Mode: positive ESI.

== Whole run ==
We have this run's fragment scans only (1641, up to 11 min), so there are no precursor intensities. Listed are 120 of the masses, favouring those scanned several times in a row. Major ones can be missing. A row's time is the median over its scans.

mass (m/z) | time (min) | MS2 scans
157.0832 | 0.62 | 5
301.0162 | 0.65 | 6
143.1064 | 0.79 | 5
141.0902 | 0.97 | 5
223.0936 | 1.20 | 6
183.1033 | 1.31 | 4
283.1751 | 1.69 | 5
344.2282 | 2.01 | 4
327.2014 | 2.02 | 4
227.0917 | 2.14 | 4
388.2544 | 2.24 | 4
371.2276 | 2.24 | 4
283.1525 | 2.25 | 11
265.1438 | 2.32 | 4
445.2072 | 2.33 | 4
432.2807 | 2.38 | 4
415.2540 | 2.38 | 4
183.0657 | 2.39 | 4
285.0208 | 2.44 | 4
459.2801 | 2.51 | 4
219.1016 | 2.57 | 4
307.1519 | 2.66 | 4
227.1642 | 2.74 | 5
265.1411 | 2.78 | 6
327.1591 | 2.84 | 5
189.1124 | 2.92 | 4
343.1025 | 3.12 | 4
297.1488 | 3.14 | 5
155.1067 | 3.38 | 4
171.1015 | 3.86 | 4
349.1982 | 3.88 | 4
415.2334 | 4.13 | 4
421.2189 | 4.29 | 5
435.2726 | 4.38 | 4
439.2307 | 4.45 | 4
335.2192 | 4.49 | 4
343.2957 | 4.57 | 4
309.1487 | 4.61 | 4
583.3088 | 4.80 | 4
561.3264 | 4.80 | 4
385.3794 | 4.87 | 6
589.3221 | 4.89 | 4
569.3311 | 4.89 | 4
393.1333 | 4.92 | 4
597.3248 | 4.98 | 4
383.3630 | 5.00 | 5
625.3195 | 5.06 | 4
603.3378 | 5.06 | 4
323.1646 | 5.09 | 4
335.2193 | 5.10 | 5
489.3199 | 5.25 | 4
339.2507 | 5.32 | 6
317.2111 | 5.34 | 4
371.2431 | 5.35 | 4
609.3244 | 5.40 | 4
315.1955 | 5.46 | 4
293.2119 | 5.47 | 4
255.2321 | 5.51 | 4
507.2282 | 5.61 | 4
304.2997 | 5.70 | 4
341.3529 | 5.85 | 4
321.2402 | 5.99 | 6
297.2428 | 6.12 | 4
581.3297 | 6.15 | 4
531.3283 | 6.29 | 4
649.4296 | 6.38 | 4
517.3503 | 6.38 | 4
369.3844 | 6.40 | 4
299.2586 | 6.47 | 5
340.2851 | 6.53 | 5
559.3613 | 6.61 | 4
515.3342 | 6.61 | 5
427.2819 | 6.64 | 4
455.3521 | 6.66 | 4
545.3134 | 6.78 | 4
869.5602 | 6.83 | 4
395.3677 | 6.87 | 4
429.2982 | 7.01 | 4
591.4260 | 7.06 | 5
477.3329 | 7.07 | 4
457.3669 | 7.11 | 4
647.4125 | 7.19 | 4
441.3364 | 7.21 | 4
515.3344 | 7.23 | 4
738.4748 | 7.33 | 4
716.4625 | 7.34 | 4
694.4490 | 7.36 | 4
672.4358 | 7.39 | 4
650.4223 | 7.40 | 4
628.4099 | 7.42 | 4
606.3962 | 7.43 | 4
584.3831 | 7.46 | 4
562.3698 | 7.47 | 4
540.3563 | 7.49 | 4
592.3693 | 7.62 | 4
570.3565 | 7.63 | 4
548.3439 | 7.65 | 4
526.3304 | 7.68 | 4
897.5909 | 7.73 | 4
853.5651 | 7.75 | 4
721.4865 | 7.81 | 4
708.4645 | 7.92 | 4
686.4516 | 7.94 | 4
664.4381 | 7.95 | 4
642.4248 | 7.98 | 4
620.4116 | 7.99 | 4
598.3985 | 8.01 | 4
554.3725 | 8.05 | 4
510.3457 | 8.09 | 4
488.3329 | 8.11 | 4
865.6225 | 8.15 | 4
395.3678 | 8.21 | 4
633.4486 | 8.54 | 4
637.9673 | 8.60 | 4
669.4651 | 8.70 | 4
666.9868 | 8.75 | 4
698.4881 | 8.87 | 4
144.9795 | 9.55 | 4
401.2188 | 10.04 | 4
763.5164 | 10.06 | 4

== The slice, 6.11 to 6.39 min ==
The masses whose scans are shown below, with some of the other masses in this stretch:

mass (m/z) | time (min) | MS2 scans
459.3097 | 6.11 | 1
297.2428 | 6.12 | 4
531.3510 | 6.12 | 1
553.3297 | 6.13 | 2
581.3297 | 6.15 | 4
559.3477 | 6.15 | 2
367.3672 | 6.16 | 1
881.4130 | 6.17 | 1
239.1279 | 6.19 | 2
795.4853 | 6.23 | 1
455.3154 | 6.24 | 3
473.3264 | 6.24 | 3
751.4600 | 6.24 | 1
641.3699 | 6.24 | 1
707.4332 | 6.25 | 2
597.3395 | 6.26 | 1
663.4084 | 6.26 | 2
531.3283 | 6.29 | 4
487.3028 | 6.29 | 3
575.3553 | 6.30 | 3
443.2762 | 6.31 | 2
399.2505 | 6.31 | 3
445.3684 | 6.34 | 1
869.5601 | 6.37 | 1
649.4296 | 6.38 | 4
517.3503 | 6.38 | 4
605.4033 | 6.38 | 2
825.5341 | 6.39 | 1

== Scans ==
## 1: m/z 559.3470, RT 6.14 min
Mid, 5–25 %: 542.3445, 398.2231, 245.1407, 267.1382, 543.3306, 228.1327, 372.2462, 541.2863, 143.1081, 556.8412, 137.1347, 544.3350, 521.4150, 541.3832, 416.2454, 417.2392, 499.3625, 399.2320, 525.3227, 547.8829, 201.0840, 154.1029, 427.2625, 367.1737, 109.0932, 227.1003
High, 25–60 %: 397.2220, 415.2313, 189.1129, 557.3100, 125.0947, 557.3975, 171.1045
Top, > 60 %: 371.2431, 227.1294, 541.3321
Best ion formula, uncertain: C29H51O10+. A better scan would help confirm this.

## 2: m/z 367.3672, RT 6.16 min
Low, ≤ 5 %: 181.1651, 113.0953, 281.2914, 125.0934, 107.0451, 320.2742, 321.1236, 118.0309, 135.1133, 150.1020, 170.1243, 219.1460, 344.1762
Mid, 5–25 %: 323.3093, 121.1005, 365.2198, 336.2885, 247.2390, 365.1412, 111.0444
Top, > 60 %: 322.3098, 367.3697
Ion C23H47N2O+, likely [M+H]+ of C23H46N2O; structure open. (p = 0.82). Likely class: Fatty Acyls.
Peak formulas, by exact mass: 367.3697: precursor; 322.3098: C21H40NO+; 121.1005: C9H13+; 113.0953: C7H13O+

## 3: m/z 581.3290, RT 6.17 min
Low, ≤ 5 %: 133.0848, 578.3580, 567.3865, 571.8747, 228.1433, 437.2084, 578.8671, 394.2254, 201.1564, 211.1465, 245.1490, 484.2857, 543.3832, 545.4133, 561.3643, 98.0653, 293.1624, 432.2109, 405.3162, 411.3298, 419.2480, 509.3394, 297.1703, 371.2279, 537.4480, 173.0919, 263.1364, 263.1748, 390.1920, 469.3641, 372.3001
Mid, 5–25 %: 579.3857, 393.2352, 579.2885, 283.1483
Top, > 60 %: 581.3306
Composition C29H50NaO10+; not identified further. A better scan would help confirm this.

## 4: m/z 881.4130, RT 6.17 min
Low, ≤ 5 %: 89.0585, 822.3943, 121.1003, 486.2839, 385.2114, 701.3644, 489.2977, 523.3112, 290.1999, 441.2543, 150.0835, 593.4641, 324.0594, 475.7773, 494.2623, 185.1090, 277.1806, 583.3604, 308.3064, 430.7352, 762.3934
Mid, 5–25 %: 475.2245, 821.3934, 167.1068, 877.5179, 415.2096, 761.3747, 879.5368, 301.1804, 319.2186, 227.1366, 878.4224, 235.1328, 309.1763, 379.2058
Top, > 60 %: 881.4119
Best ion formula, uncertain: C42H66NaO18+. (p = 0.82).
Peak formulas, by exact mass: 881.4119: precursor; 761.3747: C40H57O14+; 523.3112: C25H47O11+; 494.2623: C28H39NaO6+•; 489.2977: C30H42NaO4+; 385.2114: C25H30NaO2+; 379.2058: C28H27O+; 324.0594: C16H13NaO6+•; 301.1804: C19H25O3+; 277.1806: C17H25O3+; 235.1328: C14H19O3+; 167.1068: C10H15O2+; 121.1003: C9H13+

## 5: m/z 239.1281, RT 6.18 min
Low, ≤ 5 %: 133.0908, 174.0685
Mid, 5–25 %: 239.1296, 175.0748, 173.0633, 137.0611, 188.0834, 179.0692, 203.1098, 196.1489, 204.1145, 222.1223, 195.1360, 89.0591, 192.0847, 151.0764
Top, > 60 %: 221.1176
Composition C13H19O4+; not identified further. (p = 0.99).
Peak formulas, by exact mass: 239.1296: precursor; 221.1176: C13H17O3+; 179.0692: C10H11O3+; 175.0748: C11H11O2+; 89.0591: C4H9O2+

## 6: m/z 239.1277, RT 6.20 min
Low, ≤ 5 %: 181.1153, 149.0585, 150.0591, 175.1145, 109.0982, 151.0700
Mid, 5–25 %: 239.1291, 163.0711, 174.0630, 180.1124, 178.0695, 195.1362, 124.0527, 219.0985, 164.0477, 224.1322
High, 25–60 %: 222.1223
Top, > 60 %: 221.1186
Ion C13H19O4+, likely [M+H]+ of C13H18O4; structure open.

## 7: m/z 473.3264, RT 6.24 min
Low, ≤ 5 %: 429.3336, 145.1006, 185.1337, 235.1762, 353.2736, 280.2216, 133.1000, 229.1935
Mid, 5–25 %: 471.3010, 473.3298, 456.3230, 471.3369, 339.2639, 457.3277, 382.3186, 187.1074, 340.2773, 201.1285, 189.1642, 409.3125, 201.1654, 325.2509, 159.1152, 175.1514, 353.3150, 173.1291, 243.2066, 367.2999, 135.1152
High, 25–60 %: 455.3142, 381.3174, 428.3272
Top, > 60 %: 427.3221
Ion C29H45O5+, likely [M+H]+ of C29H44O5; structure open.

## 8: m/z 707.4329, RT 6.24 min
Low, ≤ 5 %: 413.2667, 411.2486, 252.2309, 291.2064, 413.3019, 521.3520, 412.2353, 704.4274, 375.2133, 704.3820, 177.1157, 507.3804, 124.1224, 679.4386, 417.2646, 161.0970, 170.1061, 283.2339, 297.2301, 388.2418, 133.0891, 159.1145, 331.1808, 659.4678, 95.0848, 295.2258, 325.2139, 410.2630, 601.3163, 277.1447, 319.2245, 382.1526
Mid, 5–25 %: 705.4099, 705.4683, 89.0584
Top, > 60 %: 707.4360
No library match. No confident formula. Precursor loses CO to 679.4386. By mass alone: 95.0848 C7H11+.

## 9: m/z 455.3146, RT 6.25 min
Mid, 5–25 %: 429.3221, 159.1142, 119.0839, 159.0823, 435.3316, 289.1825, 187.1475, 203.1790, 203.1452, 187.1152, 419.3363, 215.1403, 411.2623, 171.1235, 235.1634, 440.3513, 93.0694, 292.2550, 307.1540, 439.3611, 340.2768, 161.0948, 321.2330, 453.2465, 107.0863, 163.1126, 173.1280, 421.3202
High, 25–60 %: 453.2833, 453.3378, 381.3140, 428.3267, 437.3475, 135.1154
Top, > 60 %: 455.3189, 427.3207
Comes out with scan 7, and the two masses fit one molecule, C29H44O5, as [M+H]+ there and [M+H-H2O]+ here. From this scan alone: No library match. No confident formula. Precursor loses HCl to 419.3363, C2H2O3 to 381.3140. By mass alone: 173.1280 C8H17N2O2+, 171.1235 C7H15N4O+, 93.0694 C7H9+.

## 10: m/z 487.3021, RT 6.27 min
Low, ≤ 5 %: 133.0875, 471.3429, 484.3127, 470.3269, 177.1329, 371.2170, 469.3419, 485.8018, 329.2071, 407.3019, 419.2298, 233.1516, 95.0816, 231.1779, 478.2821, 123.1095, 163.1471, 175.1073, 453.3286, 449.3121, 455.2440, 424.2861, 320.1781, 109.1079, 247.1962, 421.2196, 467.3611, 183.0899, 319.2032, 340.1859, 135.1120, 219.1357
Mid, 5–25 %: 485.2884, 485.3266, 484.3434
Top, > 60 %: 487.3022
Best ion formula, uncertain: C27H44NaO6+.

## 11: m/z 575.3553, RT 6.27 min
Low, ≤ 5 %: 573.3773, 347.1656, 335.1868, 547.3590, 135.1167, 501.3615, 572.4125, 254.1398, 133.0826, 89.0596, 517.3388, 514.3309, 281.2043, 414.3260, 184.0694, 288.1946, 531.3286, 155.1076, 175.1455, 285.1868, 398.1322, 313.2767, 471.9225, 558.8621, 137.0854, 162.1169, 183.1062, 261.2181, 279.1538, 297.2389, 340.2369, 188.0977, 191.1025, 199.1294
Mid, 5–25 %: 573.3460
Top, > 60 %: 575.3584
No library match. No confident formula. Precursor loses CO to 547.3590. By mass alone: 135.1167 C10H15+, 89.0596 C4H9O2+. Possible markers: 89.0596 (polyethylene glycol unit).

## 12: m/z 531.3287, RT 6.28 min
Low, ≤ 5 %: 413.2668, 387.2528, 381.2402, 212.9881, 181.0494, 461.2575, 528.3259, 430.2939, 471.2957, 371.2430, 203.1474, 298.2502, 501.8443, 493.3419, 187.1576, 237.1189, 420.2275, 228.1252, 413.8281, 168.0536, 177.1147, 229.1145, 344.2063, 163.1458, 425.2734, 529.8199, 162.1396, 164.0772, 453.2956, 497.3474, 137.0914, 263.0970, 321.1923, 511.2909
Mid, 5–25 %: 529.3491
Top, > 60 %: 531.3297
Best ion formula, uncertain: C29H48NaO7+.

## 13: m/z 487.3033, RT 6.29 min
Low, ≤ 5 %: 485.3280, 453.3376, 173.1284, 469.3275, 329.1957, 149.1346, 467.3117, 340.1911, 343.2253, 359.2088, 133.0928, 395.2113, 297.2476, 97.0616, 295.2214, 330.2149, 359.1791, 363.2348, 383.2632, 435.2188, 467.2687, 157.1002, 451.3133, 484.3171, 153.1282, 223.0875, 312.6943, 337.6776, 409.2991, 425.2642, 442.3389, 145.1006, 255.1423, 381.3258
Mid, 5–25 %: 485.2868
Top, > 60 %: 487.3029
Best ion formula, uncertain: C27H44NaO6+.

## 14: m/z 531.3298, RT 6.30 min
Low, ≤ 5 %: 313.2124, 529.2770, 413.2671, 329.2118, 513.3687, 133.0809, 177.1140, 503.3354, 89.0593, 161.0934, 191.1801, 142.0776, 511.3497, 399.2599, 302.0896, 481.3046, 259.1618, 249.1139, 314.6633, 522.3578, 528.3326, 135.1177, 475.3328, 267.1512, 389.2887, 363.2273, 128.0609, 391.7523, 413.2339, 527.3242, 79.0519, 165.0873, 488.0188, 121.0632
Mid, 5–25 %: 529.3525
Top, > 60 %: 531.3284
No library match. No confident formula. Precursor loses CO to 503.3354. By mass alone: 89.0593 C4H9O2+.

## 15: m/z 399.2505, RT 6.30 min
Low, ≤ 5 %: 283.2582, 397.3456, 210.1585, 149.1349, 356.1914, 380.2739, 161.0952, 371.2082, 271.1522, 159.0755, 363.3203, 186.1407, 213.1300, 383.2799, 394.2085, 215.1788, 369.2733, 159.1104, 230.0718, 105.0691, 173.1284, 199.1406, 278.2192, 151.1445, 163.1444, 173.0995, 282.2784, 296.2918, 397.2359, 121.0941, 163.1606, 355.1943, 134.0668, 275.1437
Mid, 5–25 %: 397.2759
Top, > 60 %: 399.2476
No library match. No confident formula. By mass alone: 173.1284 C8H17N2O2+, 159.0755 C6H11N2O3+, 105.0691 C8H9+.

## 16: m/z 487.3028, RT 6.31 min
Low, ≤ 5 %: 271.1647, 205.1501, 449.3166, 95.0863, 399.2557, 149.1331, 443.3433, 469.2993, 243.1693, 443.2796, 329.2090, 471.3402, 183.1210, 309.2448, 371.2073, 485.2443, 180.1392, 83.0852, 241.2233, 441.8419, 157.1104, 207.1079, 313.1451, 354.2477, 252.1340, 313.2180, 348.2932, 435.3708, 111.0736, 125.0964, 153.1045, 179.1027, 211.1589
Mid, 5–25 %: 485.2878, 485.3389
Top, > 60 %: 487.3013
Best ion formula, uncertain: C27H44NaO6+.

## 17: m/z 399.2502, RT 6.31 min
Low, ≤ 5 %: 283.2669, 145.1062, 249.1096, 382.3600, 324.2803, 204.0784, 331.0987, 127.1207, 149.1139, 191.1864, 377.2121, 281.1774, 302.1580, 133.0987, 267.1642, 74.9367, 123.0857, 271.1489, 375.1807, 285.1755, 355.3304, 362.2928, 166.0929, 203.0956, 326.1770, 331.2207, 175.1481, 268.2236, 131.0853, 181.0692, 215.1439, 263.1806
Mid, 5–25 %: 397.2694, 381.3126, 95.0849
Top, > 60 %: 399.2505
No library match. No confident formula. By mass alone: 131.0853 C10H11+, 95.0849 C7H11+.

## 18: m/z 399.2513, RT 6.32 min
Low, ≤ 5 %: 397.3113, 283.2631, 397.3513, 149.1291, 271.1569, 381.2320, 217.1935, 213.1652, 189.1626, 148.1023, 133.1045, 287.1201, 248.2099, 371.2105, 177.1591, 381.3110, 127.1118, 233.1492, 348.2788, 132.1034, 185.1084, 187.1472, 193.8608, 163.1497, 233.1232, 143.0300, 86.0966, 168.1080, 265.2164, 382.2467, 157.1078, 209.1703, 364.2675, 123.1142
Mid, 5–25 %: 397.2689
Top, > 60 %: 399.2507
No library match. No confident formula. By mass alone: 157.1078 C6H13N4O+, 127.1118 C8H15O+, 86.0966 C5H12N+.

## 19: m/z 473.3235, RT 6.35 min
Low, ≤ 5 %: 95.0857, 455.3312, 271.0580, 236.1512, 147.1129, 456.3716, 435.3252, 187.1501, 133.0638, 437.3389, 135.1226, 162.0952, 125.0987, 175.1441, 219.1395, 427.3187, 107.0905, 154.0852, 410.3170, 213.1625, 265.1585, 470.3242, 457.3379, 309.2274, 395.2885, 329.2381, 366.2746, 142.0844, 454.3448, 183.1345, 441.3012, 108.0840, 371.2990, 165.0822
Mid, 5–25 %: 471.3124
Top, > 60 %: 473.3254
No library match. No confident formula. Precursor loses CH2O2 to 427.3187. By mass alone: 147.1129 C6H15N2O2+, 95.0857 C7H11+.

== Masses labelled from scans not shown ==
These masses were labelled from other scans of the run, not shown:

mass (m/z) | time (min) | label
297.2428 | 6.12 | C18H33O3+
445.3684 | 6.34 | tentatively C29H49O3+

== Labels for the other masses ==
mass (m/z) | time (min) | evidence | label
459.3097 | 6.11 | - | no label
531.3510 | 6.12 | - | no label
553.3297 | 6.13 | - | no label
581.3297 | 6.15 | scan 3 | probably C29H50NaO10+
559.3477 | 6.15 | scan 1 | tentatively C29H51O10+
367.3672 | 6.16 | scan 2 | probably C23H46N2O [M+H]+
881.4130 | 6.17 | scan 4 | tentatively C42H66NaO18+
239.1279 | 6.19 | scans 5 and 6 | probably C13H18O4 [M+H]+
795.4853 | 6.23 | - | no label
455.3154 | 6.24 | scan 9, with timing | probably [M+H-H2O]+ of the molecule that gives 473.3264 (C29H44O5)
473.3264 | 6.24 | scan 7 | probably C29H44O5 [M+H]+
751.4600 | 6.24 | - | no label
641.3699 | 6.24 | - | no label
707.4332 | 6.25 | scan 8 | no label
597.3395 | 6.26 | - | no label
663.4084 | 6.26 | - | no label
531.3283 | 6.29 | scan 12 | tentatively C29H48NaO7+, in a PEG-type series, so probably a contaminant
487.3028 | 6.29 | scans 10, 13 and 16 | tentatively C27H44NaO6+, in a PEG-type series, so probably a contaminant
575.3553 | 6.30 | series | likely an ethoxylated polymer, in a series with steps of C2H4O
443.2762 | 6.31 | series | likely an ethoxylated polymer, in a series with steps of C2H4O
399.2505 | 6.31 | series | likely an ethoxylated polymer, in a series with steps of C2H4O
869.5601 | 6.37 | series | likely an ethoxylated polymer, in a series with steps of C2H4O
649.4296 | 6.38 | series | likely an ethoxylated polymer, in a series with steps of C2H4O
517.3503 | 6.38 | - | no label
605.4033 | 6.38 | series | likely an ethoxylated polymer, in a series with steps of C2H4O
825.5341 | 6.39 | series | likely an ethoxylated polymer, in a series with steps of C2H4O

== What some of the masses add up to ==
- At 6.24 min, 2 masses probably come from one molecule, C29H44O5: 473.3264 [M+H]+ and 455.3154 [M+H-H2O]+.